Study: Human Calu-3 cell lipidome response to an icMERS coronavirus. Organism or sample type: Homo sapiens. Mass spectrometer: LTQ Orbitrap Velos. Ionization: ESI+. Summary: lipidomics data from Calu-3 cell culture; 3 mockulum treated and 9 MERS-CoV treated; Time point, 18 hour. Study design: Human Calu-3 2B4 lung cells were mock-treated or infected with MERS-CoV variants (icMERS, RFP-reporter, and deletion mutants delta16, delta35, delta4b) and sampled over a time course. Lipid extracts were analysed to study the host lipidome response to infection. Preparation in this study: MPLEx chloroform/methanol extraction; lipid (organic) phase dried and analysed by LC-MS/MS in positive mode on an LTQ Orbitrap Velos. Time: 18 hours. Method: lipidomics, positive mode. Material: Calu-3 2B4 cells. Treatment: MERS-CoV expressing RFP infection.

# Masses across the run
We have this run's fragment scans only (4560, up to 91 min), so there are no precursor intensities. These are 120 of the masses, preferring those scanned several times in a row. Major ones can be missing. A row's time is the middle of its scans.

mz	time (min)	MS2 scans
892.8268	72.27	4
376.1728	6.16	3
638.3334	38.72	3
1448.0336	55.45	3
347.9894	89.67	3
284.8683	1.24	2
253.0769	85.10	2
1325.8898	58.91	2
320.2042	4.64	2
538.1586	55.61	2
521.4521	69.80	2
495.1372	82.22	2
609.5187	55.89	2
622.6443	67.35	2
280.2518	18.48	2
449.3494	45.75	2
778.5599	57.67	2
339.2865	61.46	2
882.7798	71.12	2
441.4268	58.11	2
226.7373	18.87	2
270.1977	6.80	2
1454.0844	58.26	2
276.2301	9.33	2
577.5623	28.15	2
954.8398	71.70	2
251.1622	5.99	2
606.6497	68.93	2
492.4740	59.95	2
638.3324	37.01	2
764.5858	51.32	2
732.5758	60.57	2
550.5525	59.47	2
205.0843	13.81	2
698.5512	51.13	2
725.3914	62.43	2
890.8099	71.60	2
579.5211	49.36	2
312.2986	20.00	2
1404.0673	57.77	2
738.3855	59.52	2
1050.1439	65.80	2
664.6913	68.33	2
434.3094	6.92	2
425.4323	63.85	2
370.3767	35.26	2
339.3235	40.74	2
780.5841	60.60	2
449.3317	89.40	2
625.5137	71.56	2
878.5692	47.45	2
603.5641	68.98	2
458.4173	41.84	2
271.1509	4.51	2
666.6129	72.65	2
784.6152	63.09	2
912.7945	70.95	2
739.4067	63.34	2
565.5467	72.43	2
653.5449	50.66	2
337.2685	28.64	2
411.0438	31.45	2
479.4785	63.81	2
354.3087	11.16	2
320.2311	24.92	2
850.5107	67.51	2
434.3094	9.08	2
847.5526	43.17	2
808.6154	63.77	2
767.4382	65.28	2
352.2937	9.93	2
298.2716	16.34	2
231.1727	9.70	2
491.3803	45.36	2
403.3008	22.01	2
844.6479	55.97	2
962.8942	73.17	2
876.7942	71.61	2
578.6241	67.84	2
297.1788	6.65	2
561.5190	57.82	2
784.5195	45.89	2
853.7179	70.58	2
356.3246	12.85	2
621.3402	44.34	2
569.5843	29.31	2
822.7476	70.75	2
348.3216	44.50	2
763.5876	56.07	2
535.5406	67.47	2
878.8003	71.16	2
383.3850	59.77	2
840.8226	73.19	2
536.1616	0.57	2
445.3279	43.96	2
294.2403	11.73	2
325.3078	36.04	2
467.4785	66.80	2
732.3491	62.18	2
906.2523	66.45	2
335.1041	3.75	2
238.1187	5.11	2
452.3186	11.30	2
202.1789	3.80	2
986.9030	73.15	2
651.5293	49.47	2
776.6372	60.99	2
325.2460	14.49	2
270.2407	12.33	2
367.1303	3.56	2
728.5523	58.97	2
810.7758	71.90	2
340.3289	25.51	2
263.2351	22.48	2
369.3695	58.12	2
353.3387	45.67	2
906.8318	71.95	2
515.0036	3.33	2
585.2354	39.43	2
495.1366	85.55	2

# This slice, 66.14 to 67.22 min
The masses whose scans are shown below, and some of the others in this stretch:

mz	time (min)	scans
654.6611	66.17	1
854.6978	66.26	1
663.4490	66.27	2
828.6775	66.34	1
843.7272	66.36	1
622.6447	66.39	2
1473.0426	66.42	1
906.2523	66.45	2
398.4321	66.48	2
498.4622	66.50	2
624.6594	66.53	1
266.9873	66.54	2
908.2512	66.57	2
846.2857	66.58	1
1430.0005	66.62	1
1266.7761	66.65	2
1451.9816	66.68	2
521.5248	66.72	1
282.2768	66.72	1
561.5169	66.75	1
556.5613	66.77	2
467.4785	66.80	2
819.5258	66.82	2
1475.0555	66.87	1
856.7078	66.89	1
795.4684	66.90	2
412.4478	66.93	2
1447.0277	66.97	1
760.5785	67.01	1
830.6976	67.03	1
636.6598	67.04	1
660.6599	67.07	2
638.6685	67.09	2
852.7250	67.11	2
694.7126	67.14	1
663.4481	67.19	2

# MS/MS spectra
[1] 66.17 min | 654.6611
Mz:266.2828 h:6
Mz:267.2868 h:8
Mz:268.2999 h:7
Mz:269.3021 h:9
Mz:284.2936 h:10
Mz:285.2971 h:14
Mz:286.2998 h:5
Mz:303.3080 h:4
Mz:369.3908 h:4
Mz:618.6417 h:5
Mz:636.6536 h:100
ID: Ion formula probably C42H86NO3+. The selected precursor is its M+2 isotope peak.

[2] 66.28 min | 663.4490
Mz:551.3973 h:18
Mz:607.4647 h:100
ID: The ion is C42H64O4P+. A better scan would help confirm this.

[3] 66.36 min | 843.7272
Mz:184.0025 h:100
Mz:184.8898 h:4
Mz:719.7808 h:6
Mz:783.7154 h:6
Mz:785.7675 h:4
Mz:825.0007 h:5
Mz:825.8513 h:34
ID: Ion formula probably C49H100N2O6P+. A better scan would help confirm this.

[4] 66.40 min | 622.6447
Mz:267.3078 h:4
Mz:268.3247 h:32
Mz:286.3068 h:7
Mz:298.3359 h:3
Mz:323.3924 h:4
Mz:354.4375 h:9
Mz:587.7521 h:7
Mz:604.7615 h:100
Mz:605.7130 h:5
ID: The ion is C41H84NO2+. A better scan would help confirm this. Some main peaks are unassigned, so the spectrum may be mixed.

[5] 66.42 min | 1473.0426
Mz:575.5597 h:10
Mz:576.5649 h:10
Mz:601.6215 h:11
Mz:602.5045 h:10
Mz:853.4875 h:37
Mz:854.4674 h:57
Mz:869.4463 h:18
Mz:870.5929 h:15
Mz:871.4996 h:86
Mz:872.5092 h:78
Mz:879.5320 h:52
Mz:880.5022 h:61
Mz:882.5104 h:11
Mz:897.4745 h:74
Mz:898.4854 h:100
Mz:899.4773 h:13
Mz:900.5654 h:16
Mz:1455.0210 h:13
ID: Ion formula probably C81H152NO17P2+. Some main peaks are unassigned, so the spectrum may be mixed.

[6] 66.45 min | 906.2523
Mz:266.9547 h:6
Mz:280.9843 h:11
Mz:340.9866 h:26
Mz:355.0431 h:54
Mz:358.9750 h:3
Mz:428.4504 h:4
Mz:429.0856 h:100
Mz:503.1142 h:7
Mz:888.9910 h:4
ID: Reads as siloxane background ion. A better scan would help confirm this. Confidence 0.93.

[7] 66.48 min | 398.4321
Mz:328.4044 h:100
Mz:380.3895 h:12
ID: The ion is C26H56NO+. A better scan would help confirm this.

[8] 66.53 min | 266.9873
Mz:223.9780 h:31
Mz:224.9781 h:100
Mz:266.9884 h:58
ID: Reads as inorganic or metal-containing ion. Confidence 0.80.

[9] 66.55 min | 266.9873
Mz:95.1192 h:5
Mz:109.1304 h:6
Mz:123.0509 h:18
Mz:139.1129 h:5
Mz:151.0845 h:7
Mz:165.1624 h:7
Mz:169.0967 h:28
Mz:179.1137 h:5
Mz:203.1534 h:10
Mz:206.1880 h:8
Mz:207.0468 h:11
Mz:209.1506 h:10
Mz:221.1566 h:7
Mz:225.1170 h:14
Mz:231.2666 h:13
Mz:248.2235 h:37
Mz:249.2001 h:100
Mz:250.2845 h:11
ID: Reads as inorganic or metal-containing ion. A better scan would help confirm this. Confidence 0.78.

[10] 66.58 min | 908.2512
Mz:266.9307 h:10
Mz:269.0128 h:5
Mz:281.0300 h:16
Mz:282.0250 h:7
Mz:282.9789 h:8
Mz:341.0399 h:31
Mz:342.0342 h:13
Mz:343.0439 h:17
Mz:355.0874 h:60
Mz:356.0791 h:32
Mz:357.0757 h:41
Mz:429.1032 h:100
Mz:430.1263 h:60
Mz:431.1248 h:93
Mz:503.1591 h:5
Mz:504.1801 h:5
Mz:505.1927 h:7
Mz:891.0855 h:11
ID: Reads as siloxane background ion. A better scan would help confirm this. Confidence 0.93.

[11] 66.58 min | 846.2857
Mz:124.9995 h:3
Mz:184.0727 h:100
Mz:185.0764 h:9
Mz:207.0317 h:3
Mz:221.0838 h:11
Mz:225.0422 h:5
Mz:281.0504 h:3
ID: Reads as siloxane background ion. A better scan would help confirm this. Confidence 0.93.

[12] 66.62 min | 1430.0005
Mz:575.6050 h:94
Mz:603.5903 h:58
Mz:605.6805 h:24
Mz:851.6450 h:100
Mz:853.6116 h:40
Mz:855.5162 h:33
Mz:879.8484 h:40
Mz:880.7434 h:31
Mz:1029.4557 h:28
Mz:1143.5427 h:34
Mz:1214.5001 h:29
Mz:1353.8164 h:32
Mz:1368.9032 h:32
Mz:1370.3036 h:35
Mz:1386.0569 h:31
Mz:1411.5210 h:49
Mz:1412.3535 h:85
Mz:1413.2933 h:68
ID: Ion formula probably C79H147O17P2+. Another ion of the same compound would help confirm this. Some main peaks are unassigned, so the spectrum may be mixed.

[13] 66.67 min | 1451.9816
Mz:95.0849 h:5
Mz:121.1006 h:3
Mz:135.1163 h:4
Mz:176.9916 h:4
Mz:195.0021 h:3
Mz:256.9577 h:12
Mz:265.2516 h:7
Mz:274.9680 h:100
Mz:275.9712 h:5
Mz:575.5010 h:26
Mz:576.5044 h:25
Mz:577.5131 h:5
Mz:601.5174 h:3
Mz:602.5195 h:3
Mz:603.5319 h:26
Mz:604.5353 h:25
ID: Ion C79H146NaO17P2+, likely [M+Na]+ of C79H146O17P2; structure open. Confidence 0.73. Likely class: Glycerophospholipids. A better scan would help confirm this.
Annotated peaks:
  m/z 95.0849 C7H11+
  m/z 256.9577 C3H8NaO8P2+
  m/z 265.2516 C18H33O+
  m/z 274.9680 C3H10NaO9P2+

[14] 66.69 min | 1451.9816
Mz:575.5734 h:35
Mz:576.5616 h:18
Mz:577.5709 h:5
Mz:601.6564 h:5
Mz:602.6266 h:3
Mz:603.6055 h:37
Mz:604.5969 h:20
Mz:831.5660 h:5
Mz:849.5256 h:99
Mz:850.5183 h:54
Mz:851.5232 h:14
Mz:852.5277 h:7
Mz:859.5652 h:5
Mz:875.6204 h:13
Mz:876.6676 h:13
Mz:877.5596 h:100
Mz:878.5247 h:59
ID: Ion formula probably C79H146NaO17P2+. A better scan would help confirm this. Some main peaks are unassigned, so the spectrum may be mixed.

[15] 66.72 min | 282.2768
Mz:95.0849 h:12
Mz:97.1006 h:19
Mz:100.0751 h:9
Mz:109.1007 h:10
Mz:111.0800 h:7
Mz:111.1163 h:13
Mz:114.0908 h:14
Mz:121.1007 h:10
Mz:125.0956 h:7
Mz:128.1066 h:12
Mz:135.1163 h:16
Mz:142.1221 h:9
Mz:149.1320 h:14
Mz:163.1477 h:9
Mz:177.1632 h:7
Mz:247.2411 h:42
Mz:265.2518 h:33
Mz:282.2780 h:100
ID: A weak lead: FA 18:1 amide, C18H35NO, [M+H]+. Confidence 0.61.
Annotated peaks:
  m/z 95.0849 C7H11+
  m/z 97.1006 C7H13+
  m/z 100.0751 C5H10NO+
  m/z 109.1007 C8H13+
  m/z 111.0800 C7H11O+
  m/z 111.1163 C8H15+
  m/z 114.0908 C6H12NO+
  m/z 121.1007 C9H13+
  m/z 125.0956 C8H13O+
  m/z 128.1066 C7H14NO+
  m/z 135.1163 C10H15+
  m/z 142.1221 C8H16NO+
  m/z 149.1320 C11H17+
  m/z 247.2411 C18H31+ (H2O + NH3 lost)
  m/z 265.2518 C18H33O+ (NH3 lost)
  m/z 282.2780 C18H36NO+ (precursor)

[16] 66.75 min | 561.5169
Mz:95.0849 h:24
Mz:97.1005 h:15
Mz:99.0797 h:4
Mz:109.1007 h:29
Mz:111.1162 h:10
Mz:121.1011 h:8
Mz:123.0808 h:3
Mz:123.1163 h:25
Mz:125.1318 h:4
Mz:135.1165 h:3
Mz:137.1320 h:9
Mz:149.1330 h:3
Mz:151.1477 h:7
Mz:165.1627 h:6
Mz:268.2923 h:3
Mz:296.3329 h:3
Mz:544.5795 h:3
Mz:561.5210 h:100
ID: Ion formula probably C35H70NaO3+. Another ion of the same compound would help confirm this. Confidence 0.58.
Annotated peaks:
  m/z 95.0849 C7H11+
  m/z 97.1005 C7H13+
  m/z 99.0797 C6H11O+
  m/z 109.1007 C8H13+
  m/z 111.1162 C8H15+
  m/z 121.1011 C9H13+
  m/z 123.0808 C8H11O+
  m/z 123.1163 C9H15+
  m/z 125.1318 C9H17+
  m/z 135.1165 C10H15+
  m/z 137.1320 C10H17+
  m/z 151.1477 C11H19+
  m/z 165.1627 C12H21+
  m/z 561.5210 C35H70NaO3+ (precursor)

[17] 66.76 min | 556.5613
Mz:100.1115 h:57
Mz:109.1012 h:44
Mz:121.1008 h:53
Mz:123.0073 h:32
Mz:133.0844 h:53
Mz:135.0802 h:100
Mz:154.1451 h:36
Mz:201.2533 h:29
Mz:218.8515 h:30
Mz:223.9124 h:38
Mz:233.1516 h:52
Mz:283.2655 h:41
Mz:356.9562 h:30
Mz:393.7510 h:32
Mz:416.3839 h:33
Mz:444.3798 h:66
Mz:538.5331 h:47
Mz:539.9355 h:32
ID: Ion formula probably C35H74NO3+. A better scan would help confirm this.

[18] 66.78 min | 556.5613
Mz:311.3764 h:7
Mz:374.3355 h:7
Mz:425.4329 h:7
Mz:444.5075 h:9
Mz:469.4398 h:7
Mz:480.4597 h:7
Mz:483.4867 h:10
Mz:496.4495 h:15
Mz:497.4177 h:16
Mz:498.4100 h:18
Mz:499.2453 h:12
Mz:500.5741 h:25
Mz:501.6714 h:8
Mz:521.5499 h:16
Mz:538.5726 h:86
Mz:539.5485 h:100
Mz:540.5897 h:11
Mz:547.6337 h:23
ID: Ion formula probably C35H74NO3+. A better scan would help confirm this.

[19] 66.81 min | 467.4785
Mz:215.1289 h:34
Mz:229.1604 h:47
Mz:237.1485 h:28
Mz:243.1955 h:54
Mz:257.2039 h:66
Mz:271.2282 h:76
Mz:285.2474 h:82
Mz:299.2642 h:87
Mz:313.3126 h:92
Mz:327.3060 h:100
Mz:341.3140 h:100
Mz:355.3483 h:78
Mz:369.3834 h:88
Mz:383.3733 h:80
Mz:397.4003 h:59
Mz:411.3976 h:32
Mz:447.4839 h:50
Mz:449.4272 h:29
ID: Ion formula probably C31H63O2+. A better scan would help confirm this. Some main peaks are unassigned, so the spectrum may be mixed.

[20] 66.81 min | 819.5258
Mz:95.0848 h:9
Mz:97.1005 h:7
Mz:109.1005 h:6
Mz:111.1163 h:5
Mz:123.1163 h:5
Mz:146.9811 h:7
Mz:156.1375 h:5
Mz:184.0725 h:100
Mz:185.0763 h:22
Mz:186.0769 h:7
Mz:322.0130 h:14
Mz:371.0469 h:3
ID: By mass alone: 156.1375 C9H18NO+, 123.1163 C9H15+, 109.1005 C8H13+, 97.1005 C7H13+, 95.0848 C7H11+. No confident formula. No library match.

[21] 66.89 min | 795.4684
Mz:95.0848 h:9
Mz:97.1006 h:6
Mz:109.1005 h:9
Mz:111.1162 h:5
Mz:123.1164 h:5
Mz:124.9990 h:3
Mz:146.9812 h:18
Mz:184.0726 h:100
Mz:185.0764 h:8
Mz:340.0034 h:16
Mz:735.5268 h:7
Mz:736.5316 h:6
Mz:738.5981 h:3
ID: By mass alone: 123.1164 C9H15+, 109.1005 C8H13+, 97.1006 C7H13+, 95.0848 C7H11+. No confident formula. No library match.

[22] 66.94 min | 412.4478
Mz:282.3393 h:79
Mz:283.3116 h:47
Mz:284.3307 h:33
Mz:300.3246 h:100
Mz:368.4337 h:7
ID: Ion formula probably C27H58NO+. A better scan would help confirm this. Confidence 0.69.
Annotated peaks:
  m/z 284.3307 C19H42N+
  m/z 300.3246 C19H42NO+
Chance of each structure for C27H58NO [M]+:
  2-hydroxypropyl(trioctyl)azanium, CCCCCCCC[N+](CCCCCCCC)(CCCCCCCC)CC(C)O (11%)
  other (89%)

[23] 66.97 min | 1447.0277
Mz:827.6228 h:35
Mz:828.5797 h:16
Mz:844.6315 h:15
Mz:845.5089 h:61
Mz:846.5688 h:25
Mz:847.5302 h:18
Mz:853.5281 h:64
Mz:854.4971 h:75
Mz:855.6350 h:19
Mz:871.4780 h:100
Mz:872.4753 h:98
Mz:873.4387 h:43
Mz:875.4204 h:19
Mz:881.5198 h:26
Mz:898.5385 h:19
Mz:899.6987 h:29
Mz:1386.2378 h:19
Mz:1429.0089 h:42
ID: Ion formula probably C79H150NO17P2+. Some main peaks are unassigned, so the spectrum may be mixed.

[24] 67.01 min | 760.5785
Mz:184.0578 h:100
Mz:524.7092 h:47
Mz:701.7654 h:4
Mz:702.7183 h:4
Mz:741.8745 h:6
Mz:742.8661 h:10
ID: Ion formula probably C42H83NO8P+.

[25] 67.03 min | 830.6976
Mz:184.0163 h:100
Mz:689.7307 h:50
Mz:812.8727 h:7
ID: Ion formula probably C48H97NO7P+. A better scan would help confirm this.

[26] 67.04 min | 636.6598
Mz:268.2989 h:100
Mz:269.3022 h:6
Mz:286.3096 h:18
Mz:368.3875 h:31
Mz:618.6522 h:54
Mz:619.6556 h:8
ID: [M+H]+ of C42H85NO2; a weak lead is N-[(2S,3R)-3-hydroxyoctadecan-2-yl]tetracosanamide, CCCCCCCCCCCCCCCCCCCCCCCC(=O)NC(C)C(O)CCCCCCCCCCCCCCC or something close to it. Confidence 0.53.
Annotated peaks:
  m/z 268.2989 C18H38N+
  m/z 286.3096 C18H40NO+
  m/z 368.3875 C24H50NO+
  m/z 618.6522 C42H84NO+ (H2O lost)

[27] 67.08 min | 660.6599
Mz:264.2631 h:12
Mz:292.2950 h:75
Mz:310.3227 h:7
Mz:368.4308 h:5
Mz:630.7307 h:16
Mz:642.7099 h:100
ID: Ion formula probably C44H86NO2+. A better scan would help confirm this. Some main peaks are unassigned, so the spectrum may be mixed.

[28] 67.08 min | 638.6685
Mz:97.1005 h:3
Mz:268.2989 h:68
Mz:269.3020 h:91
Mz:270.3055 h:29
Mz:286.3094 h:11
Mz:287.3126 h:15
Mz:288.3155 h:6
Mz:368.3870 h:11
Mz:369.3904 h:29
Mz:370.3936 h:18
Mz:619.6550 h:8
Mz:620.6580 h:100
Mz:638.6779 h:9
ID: Ion formula probably C42H86NO2+. The selected precursor is its M+2 isotope peak.

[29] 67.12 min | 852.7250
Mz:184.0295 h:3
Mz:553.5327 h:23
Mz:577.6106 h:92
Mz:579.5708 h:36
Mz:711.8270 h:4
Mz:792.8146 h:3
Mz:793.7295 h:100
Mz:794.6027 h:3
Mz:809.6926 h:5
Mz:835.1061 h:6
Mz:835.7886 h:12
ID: Ion formula probably C51H98NO8+. A better scan would help confirm this.

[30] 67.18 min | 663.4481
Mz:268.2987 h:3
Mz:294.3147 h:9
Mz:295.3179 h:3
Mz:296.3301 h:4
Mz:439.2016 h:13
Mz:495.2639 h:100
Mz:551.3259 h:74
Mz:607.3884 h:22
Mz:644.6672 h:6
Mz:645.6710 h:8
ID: [M+H]+ of C42H63O4P; probably Tris(2,4-di-tert-butylphenyl)phosphate, CC(C)(C)c1ccc(OP(=O)(Oc2ccc(C(C)(C)C)cc2C(C)(C)C)Oc2ccc(C(C)(C)C)cc2C(C)(C)C)c(C(C)(C)C)c1 or a near isomer. Confidence 0.74. Likely class: Organic phosphoric acids and derivatives.
Annotated peaks:
  m/z 439.2016 C26H32O4P+
  m/z 495.2639 C30H40O4P+
  m/z 551.3259 C34H48O4P+
  m/z 607.3884 C38H56O4P+ (C4H8 lost)
Chance of each structure for C42H63O4P [M+H]+:
  Tris(2,4-di-tert-butylphenyl)phosphate, CC(C)(C)c1ccc(OP(=O)(Oc2ccc(C(C)(C)C)cc2C(C)(C)C)Oc2ccc(C(C)(C)C)cc2C(C)(C)C)c(C(C)(C)C)c1 (39%)
  tris(3,5-ditert-butylphenyl) phosphate, CC(C)(C)c1cc(OP(=O)(Oc2cc(C(C)(C)C)cc(C(C)(C)C)c2)Oc2cc(C(C)(C)C)cc(C(C)(C)C)c2)cc(C(C)(C)C)c1 (4%)
  other (57%)

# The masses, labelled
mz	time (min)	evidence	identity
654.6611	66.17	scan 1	perhaps an isotope peak of C42H86NO3+
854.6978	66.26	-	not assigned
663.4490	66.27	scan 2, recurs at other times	probably C42H64O4P+ (perhaps background, or a peak's tail)
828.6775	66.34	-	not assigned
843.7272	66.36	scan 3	tentatively C49H100N2O6P+
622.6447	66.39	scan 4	probably C41H84NO2+ (the spectrum may be mixed)
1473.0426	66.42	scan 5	tentatively C81H152NO17P2+ (the spectrum may be mixed)
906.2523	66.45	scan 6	probably a siloxane background ion
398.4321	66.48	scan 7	probably C26H56NO+
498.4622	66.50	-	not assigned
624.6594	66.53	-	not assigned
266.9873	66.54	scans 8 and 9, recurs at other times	probably an inorganic or metal-containing ion (perhaps background, or a peak's tail)
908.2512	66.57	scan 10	probably a siloxane background ion
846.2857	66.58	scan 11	probably a siloxane background ion
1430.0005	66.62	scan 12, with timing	probably [M+H]+ of the molecule that gives 1451.9816 (C79H146O17P2)
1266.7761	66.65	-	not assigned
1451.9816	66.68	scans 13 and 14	probably C79H146O17P2 [M+Na]+
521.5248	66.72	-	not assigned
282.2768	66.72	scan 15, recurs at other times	tentatively FA 18:1 amide, C18H35NO [M+H]+, usually a lab contaminant (perhaps background, or a peak's tail)
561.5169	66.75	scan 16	tentatively C35H70NaO3+
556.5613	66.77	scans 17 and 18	tentatively C35H74NO3+
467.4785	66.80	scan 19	tentatively C31H63O2+ (the spectrum may be mixed)
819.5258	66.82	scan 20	not assigned
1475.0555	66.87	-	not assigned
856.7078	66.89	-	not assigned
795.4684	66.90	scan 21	not assigned
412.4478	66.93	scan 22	tentatively C27H58NO+
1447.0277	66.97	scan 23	tentatively C79H150NO17P2+ (the spectrum may be mixed)
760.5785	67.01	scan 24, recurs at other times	tentatively C42H83NO8P+ (perhaps background, or a peak's tail)
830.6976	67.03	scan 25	tentatively C48H97NO7P+
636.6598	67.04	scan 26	tentatively N-[(2S,3R)-3-hydroxyoctadecan-2-yl]tetracosanamide or an isomer, C42H85NO2 [M+H]+
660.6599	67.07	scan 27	tentatively C44H86NO2+ (the spectrum may be mixed)
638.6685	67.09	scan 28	perhaps an isotope peak of C42H86NO2+
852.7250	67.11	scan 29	tentatively C51H98NO8+
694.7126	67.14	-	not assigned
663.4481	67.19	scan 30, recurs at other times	likely Tris(2,4-di-tert-butylphenyl)phosphate or an isomer, C42H63O4P [M+H]+, usually a lab contaminant (perhaps background, or a peak's tail)

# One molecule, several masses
- At 66.68 min, 2 masses probably come from one molecule, C79H146O17P2: 1451.9816 [M+Na]+ and 1430.0005 [M+H]+.